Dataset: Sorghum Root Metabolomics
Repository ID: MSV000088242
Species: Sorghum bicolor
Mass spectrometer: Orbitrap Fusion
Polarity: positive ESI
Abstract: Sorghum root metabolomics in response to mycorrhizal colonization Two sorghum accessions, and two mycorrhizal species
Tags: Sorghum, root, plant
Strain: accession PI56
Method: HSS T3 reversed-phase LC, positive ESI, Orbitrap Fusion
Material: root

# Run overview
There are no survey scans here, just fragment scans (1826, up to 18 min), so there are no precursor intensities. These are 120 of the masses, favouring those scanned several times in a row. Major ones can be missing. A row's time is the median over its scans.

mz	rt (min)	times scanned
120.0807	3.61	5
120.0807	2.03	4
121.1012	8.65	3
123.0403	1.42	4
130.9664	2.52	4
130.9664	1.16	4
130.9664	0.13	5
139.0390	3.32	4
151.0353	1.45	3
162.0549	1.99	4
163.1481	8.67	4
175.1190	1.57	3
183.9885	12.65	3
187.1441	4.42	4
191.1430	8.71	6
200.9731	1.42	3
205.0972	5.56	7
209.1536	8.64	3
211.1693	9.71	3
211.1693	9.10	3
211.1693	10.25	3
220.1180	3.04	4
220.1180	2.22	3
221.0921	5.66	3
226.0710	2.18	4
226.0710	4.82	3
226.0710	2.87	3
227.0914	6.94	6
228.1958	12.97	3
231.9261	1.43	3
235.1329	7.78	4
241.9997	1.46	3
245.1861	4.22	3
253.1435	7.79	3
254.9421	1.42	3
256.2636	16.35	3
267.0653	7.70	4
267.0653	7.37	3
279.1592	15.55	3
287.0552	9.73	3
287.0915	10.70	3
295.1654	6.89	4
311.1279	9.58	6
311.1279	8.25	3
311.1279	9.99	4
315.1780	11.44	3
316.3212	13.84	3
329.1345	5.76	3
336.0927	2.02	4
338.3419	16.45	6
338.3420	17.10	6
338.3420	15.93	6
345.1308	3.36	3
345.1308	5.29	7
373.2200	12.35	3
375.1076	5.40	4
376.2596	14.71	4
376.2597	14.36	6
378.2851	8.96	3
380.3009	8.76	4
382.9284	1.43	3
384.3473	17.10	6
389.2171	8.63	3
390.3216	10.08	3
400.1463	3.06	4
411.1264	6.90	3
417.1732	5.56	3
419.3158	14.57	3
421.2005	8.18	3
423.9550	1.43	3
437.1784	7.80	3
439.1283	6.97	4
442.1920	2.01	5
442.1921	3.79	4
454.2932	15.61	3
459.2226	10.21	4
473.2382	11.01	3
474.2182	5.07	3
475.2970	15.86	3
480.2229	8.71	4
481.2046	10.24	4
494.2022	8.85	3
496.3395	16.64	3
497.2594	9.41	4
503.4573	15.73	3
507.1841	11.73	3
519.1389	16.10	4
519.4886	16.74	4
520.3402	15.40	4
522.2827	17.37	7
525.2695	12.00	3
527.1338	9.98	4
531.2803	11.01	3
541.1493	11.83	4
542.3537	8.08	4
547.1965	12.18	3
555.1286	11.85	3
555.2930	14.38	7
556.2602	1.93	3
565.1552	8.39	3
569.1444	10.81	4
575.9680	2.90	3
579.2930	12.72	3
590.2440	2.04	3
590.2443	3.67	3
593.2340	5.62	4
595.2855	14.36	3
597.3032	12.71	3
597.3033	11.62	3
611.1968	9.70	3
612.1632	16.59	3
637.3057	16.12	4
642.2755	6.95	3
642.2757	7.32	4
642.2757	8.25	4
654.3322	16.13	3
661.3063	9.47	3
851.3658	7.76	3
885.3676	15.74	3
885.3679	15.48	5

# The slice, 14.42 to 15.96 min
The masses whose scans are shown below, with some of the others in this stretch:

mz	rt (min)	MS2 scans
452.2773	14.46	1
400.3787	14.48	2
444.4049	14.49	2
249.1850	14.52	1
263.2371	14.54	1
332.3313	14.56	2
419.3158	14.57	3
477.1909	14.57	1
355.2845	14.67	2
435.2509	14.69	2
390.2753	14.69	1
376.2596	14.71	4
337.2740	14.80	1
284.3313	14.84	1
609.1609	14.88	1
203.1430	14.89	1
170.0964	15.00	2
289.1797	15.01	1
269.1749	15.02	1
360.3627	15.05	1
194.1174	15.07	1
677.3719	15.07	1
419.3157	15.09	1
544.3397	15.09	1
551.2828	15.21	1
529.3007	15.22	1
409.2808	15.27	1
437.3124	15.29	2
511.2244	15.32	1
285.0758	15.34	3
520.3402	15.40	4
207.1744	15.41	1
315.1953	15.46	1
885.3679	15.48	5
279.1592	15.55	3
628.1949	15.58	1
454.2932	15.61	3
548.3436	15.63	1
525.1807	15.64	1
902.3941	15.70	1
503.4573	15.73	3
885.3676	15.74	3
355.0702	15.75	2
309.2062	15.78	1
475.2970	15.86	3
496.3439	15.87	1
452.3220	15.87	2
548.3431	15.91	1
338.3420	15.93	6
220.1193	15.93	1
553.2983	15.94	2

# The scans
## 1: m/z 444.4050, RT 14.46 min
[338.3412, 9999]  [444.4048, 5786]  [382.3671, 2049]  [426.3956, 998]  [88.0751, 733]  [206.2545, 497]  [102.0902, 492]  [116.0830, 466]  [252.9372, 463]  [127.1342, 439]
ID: C26H54NO4+; most likely C26H53NO4 as [M+H]+. No structure assigned.
Peak assignments:
  88.0751: C4H10NO+
  102.0902: C5H12NO+
  338.3412: C22H44NO+
  382.3671: C24H48NO2+ (loss of C2H6O2)
  444.4048: precursor
Candidates for C26H53NO4 [M+H]+, with the chance of each:
  0.12 CCCCCCCCC=CCCCCCCCCN(CCOCCO)CCOCCO
  0.05 CCCCCCCCC=CCCCCCCCCN(CCOC(C)O)CCOC(C)O
  0.83 other

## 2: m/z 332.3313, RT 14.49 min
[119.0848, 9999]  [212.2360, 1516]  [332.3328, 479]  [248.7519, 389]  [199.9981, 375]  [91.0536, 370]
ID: Composition C23H42N+; not identified further. Likely class: Benzene and substituted derivatives.
Peak assignments:
  119.0848: C9H11+
  212.2360: C14H30N+
  332.3328: precursor

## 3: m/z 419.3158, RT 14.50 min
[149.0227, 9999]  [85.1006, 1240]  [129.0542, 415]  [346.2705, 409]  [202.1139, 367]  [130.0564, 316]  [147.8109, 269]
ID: C26H43O4+; most likely C26H42O4 as [M+H]+. No structure assigned. Likely class: Benzene and substituted derivatives.
Peak assignments:
  85.1006: C6H13+
  129.0542: C6H9O3+
  149.0227: C8H5O3+

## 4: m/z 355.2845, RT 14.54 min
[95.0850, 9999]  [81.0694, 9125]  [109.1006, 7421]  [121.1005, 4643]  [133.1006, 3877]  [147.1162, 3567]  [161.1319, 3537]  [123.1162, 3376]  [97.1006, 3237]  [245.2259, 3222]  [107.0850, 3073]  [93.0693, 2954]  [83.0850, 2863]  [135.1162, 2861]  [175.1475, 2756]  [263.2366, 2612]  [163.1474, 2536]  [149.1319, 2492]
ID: Composition C21H39O4+; not identified further.
Peak assignments:
  81.0694: C6H9+
  83.0850: C6H11+
  93.0693: C7H9+
  95.0850: C7H11+
  97.1006: C7H13+
  107.0850: C8H11+
  109.1006: C8H13+
  121.1005: C9H13+
  123.1162: C9H15+
  133.1006: C10H13+
  135.1162: C10H15+
  147.1162: C11H15+
  149.1319: C11H17+
  161.1319: C12H17+
  163.1474: C12H19+
  175.1475: C13H19+
  245.2259: C18H29+
  263.2366: C18H31O+ (loss of C3H8O3)

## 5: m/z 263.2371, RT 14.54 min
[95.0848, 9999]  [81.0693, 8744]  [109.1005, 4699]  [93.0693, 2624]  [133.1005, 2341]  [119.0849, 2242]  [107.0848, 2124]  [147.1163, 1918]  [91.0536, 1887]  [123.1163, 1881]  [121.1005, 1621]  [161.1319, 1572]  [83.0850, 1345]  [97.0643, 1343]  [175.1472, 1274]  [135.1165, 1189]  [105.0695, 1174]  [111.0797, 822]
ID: Composition C18H31O+; not identified further. Likely class: Fatty Acyls.
Peak assignments:
  81.0693: C6H9+
  83.0850: C6H11+
  91.0536: C7H7+
  93.0693: C7H9+
  95.0848: C7H11+
  97.0643: C6H9O+
  105.0695: C8H9+
  107.0848: C8H11+
  109.1005: C8H13+
  111.0797: C7H11O+
  119.0849: C9H11+
  121.1005: C9H13+
  123.1163: C9H15+
  133.1005: C10H13+
  135.1165: C10H15+
  147.1163: C11H15+
  161.1319: C12H17+
  175.1472: C13H19+ (loss of C5H12O)

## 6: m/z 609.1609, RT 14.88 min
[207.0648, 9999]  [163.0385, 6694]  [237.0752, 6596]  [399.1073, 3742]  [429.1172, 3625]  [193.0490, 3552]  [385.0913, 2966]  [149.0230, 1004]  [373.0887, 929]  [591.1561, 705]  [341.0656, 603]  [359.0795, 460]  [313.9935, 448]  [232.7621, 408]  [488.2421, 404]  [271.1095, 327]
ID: C31H29O13+; most likely C31H28O13 as [M+H]+. No structure assigned.
Peak assignments:
  149.0230: C8H5O3+
  163.0385: C9H7O3+
  193.0490: C10H9O4+
  207.0648: C11H11O4+
  237.0752: C12H13O5+
  359.0795: C11H19O13+
  429.1172: C22H21O9+

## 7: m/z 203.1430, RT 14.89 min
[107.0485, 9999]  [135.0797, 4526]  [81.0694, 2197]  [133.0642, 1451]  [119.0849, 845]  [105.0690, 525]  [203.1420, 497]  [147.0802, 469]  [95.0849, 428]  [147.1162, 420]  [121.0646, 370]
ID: Composition C14H19O+; not identified further.
Peak assignments:
  81.0694: C6H9+
  95.0849: C7H11+
  105.0690: C8H9+ (loss of C6H10O)
  107.0485: C7H7O+ (loss of C7H12)
  119.0849: C9H11+ (loss of C5H8O)
  133.0642: C9H9O+ (loss of C5H10)
  135.0797: C9H11O+ (loss of C5H8)
  147.0802: C10H11O+ (loss of C4H8)
  147.1162: C11H15+ (loss of C3H4O)
  203.1420: precursor

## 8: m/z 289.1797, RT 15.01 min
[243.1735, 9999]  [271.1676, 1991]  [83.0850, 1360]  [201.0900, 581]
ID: C18H25O3+; most likely C18H24O3 as [M+H]+. No structure assigned.
Peak assignments:
  83.0850: C6H11+
  201.0900: C13H13O2+ (loss of C5H12O)
  243.1735: C17H23O+ (loss of CH2O2)
  271.1676: C18H23O2+ (loss of H2O)
Candidates for C18H24O3 [M+H]+, with the chance of each:
  0.27 C=CC1C2CCC3=CC(=O)CCC3C2CCC1(C)C(=O)O
  0.73 other

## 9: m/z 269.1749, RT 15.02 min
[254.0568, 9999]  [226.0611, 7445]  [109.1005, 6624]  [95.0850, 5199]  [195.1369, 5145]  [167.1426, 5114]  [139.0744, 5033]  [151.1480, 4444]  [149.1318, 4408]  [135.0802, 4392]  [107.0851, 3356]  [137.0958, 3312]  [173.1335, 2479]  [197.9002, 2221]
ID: Composition C15H25O4+; not identified further.
Peak assignments:
  95.0850: C7H11+
  107.0851: C8H11+
  109.1005: C8H13+
  135.0802: C9H11O+
  137.0958: C9H13O+
  139.0744: C8H11O2+
  149.1318: C11H17+
  151.1480: C11H19+
  167.1426: C11H19O+
  195.1369: C12H19O2+ (loss of C3H6O2)

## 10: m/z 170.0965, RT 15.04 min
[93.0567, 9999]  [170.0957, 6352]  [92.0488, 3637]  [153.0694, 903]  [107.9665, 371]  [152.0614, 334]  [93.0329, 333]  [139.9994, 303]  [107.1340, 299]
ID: Composition C12H12N+; not identified further. Likely class: Benzene and substituted derivatives.
Peak assignments:
  92.0488: C6H6N+ (loss of C6H6)
  93.0567: C6H7N+•
  153.0694: C12H9+ (loss of NH3)
  170.0957: precursor

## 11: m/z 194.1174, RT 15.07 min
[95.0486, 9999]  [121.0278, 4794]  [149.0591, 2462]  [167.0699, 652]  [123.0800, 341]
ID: Composition C11H16NO2+; not identified further.
Peak assignments:
  95.0486: C6H7O+ (loss of C5H9NO)
  121.0278: C7H5O2+ (loss of C4H11N)
  149.0591: C9H9O2+ (loss of C2H7N)

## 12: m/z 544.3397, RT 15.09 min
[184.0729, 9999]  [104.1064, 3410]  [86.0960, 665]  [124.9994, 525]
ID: [M+H]+ of LPC 20:4, C28H50NO7P (rule-based lipid annotation).
Peak assignments:
  86.0960: C5H12N+
  104.1064: C5H14NO+
  124.9994: C2H6O4P+
  184.0729: C5H15NO4P+

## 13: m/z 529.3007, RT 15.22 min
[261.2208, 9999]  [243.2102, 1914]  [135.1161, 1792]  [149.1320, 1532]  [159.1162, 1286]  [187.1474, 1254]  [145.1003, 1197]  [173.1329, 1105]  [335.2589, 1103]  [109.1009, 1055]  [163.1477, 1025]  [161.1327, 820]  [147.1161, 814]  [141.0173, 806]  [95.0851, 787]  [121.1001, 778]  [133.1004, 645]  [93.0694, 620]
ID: C27H45O10+; most likely C27H44O10 as [M+H]+. No structure assigned. Likely class: Fatty Acyls.
Peak assignments:
  93.0694: C7H9+
  95.0851: C7H11+
  109.1009: C8H13+
  121.1001: C9H13+
  133.1004: C10H13+
  135.1161: C10H15+
  141.0173: C6H5O4+
  145.1003: C11H13+
  147.1161: C11H15+
  149.1320: C11H17+
  159.1162: C12H15+
  161.1327: C12H17+
  163.1477: C12H19+
  187.1474: C14H19+
  243.2102: C18H27+
  261.2208: C18H29O+

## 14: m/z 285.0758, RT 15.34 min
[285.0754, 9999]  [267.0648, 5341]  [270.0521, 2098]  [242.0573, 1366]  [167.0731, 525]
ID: C16H13O5+; most likely C16H12O5 as [M+H]+. No structure assigned.
Peak assignments:
  267.0648: C16H11O4+ (loss of H2O)
  270.0521: C15H10O5+•
  285.0754: precursor

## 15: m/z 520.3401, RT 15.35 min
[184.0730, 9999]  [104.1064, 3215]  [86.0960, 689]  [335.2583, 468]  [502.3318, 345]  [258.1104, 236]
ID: Level 3: LPC 18:2 | C26H50NO7P | [M+H]+.
Peak assignments:
  86.0960: C5H12N+
  104.1064: C5H14NO+
  184.0730: C5H15NO4P+

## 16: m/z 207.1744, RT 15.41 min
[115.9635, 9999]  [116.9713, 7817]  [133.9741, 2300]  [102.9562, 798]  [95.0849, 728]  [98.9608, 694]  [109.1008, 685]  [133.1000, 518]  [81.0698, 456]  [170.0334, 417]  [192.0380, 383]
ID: Ion formula probably C14H23O+. Some main peaks are unassigned, so the spectrum may be mixed.

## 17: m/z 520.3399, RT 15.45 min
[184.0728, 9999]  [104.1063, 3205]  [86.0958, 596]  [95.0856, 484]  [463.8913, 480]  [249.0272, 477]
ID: lysophosphatidylcholine; LPC 18:2; C26H50NO7P; [M+H]+.
Peak assignments:
  86.0958: C5H12N+
  95.0856: C7H11+
  104.1063: C5H14NO+
  184.0728: C5H15NO4P+

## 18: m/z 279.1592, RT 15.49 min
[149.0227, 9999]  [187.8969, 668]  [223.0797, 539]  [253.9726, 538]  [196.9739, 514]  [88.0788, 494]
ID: C16H23O4+; most likely C16H22O4 as [M+H]+. No structure assigned. Likely class: Benzene and substituted derivatives.
Peak assignments:
  149.0227: C8H5O3+
Candidates for C16H22O4 [M+H]+, with the chance of each:
  0.17 Dibutyl phthalate, CCCCOC(=O)c1ccccc1C(=O)OCCCC
  0.05 Diisobutyl phthalate, CC(C)COC(=O)c1ccccc1C(=O)OCC(C)C
  0.05 Octyl hydrogen phthalate, CCCCCCCCOC(=O)c1ccccc1C(=O)O
  0.73 other

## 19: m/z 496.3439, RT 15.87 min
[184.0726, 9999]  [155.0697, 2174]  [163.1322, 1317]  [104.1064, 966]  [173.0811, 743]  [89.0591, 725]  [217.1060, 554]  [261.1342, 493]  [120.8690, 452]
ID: Fragments with one fitting formula: 173.0811 C9H9N4+, 163.1322 C8H19O3+, 155.0697 C8H11O3+, 104.1064 C5H14NO+, 89.0591 C4H9O2+.

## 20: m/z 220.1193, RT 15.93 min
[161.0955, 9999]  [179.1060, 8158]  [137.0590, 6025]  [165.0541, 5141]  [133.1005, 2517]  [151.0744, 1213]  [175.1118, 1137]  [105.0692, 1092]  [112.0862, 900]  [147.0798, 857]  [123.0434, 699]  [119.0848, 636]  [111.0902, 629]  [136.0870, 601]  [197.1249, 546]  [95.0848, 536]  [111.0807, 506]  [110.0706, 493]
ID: Fragments with one fitting formula: 112.0862 C5H10N3+, 95.0848 C7H11+.

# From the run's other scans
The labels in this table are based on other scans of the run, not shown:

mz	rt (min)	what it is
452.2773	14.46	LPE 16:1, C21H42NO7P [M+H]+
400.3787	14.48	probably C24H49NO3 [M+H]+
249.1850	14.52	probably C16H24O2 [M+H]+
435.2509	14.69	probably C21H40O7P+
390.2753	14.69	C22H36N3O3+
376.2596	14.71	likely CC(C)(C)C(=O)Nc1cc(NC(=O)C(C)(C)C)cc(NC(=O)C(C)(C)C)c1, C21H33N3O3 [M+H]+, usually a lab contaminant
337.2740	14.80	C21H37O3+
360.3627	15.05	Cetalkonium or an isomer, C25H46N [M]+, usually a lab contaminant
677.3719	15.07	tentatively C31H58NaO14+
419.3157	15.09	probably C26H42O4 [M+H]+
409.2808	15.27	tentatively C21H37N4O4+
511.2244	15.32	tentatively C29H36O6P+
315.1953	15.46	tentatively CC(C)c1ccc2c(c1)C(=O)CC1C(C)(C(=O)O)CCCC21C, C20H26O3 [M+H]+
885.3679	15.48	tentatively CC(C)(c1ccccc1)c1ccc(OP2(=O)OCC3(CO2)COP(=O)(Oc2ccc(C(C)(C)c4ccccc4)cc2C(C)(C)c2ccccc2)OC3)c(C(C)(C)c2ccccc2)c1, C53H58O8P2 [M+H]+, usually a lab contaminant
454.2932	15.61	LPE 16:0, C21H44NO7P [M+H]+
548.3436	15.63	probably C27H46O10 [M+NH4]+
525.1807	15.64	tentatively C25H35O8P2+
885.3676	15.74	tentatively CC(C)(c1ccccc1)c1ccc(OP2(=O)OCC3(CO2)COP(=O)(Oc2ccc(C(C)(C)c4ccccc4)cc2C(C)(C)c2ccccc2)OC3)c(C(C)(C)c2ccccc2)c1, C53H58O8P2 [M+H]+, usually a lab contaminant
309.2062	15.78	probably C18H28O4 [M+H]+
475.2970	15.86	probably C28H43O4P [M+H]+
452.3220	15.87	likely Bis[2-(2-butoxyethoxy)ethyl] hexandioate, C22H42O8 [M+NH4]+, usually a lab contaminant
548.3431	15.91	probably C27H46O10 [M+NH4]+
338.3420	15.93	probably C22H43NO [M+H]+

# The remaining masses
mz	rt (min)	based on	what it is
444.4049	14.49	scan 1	probably C26H53NO4 [M+H]+
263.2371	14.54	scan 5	C18H31O+
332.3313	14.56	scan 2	C23H42N+
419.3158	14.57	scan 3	probably C26H42O4 [M+H]+
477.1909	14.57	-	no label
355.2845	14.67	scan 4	C21H39O4+
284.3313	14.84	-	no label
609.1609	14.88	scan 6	probably C31H28O13 [M+H]+
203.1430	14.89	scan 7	C14H19O+
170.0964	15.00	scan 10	C12H12N+
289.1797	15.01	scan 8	probably C18H24O3 [M+H]+
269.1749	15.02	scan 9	C15H25O4+
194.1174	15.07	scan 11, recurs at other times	C11H16NO2+ (perhaps background, or a peak's tail)
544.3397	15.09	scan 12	LPC 20:4, C28H50NO7P [M+H]+
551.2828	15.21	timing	probably [M+Na]+ of the molecule that gives 529.3007 (C27H44O10)
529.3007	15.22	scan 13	probably C27H44O10 [M+H]+
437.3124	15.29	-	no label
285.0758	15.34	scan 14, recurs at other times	probably C16H12O5 [M+H]+ (perhaps background, or a peak's tail)
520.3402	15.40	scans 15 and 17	LPC 18:2, C26H50NO7P [M+H]+
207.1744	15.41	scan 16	tentatively C14H23O+ (the spectrum may be mixed)
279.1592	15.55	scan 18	probably C16H22O4 [M+H]+
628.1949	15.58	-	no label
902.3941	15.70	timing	probably [M+NH4]+ of the molecule that gives 885.3676 (C53H58O8P2), usually a lab contaminant
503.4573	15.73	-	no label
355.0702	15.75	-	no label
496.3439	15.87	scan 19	no label
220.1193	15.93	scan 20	no label
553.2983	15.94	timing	probably [M+Na]+ of the molecule that gives 548.3431 (C27H46O10)

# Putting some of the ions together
- At 15.22 min, 2 masses probably come from one molecule, C27H44O10: 529.3007 [M+H]+ and 551.2828 [M+Na]+.
- At 15.74 min, 2 masses probably come from one molecule, tentatively CC(C)(c1ccccc1)c1ccc(OP2(=O)OCC3(CO2)COP(=O)(Oc2ccc(C(C)(C)c4ccccc4)cc2C(C)(C)c2ccccc2)OC3)c(C(C)(C)c2ccccc2)c1 (C53H58O8P2), usually a lab contaminant: 885.3676 [M+H]+ and 902.3941 [M+NH4]+.
- At 15.91 min, 2 masses probably come from one molecule, C27H46O10: 548.3431 [M+NH4]+ and 553.2983 [M+Na]+.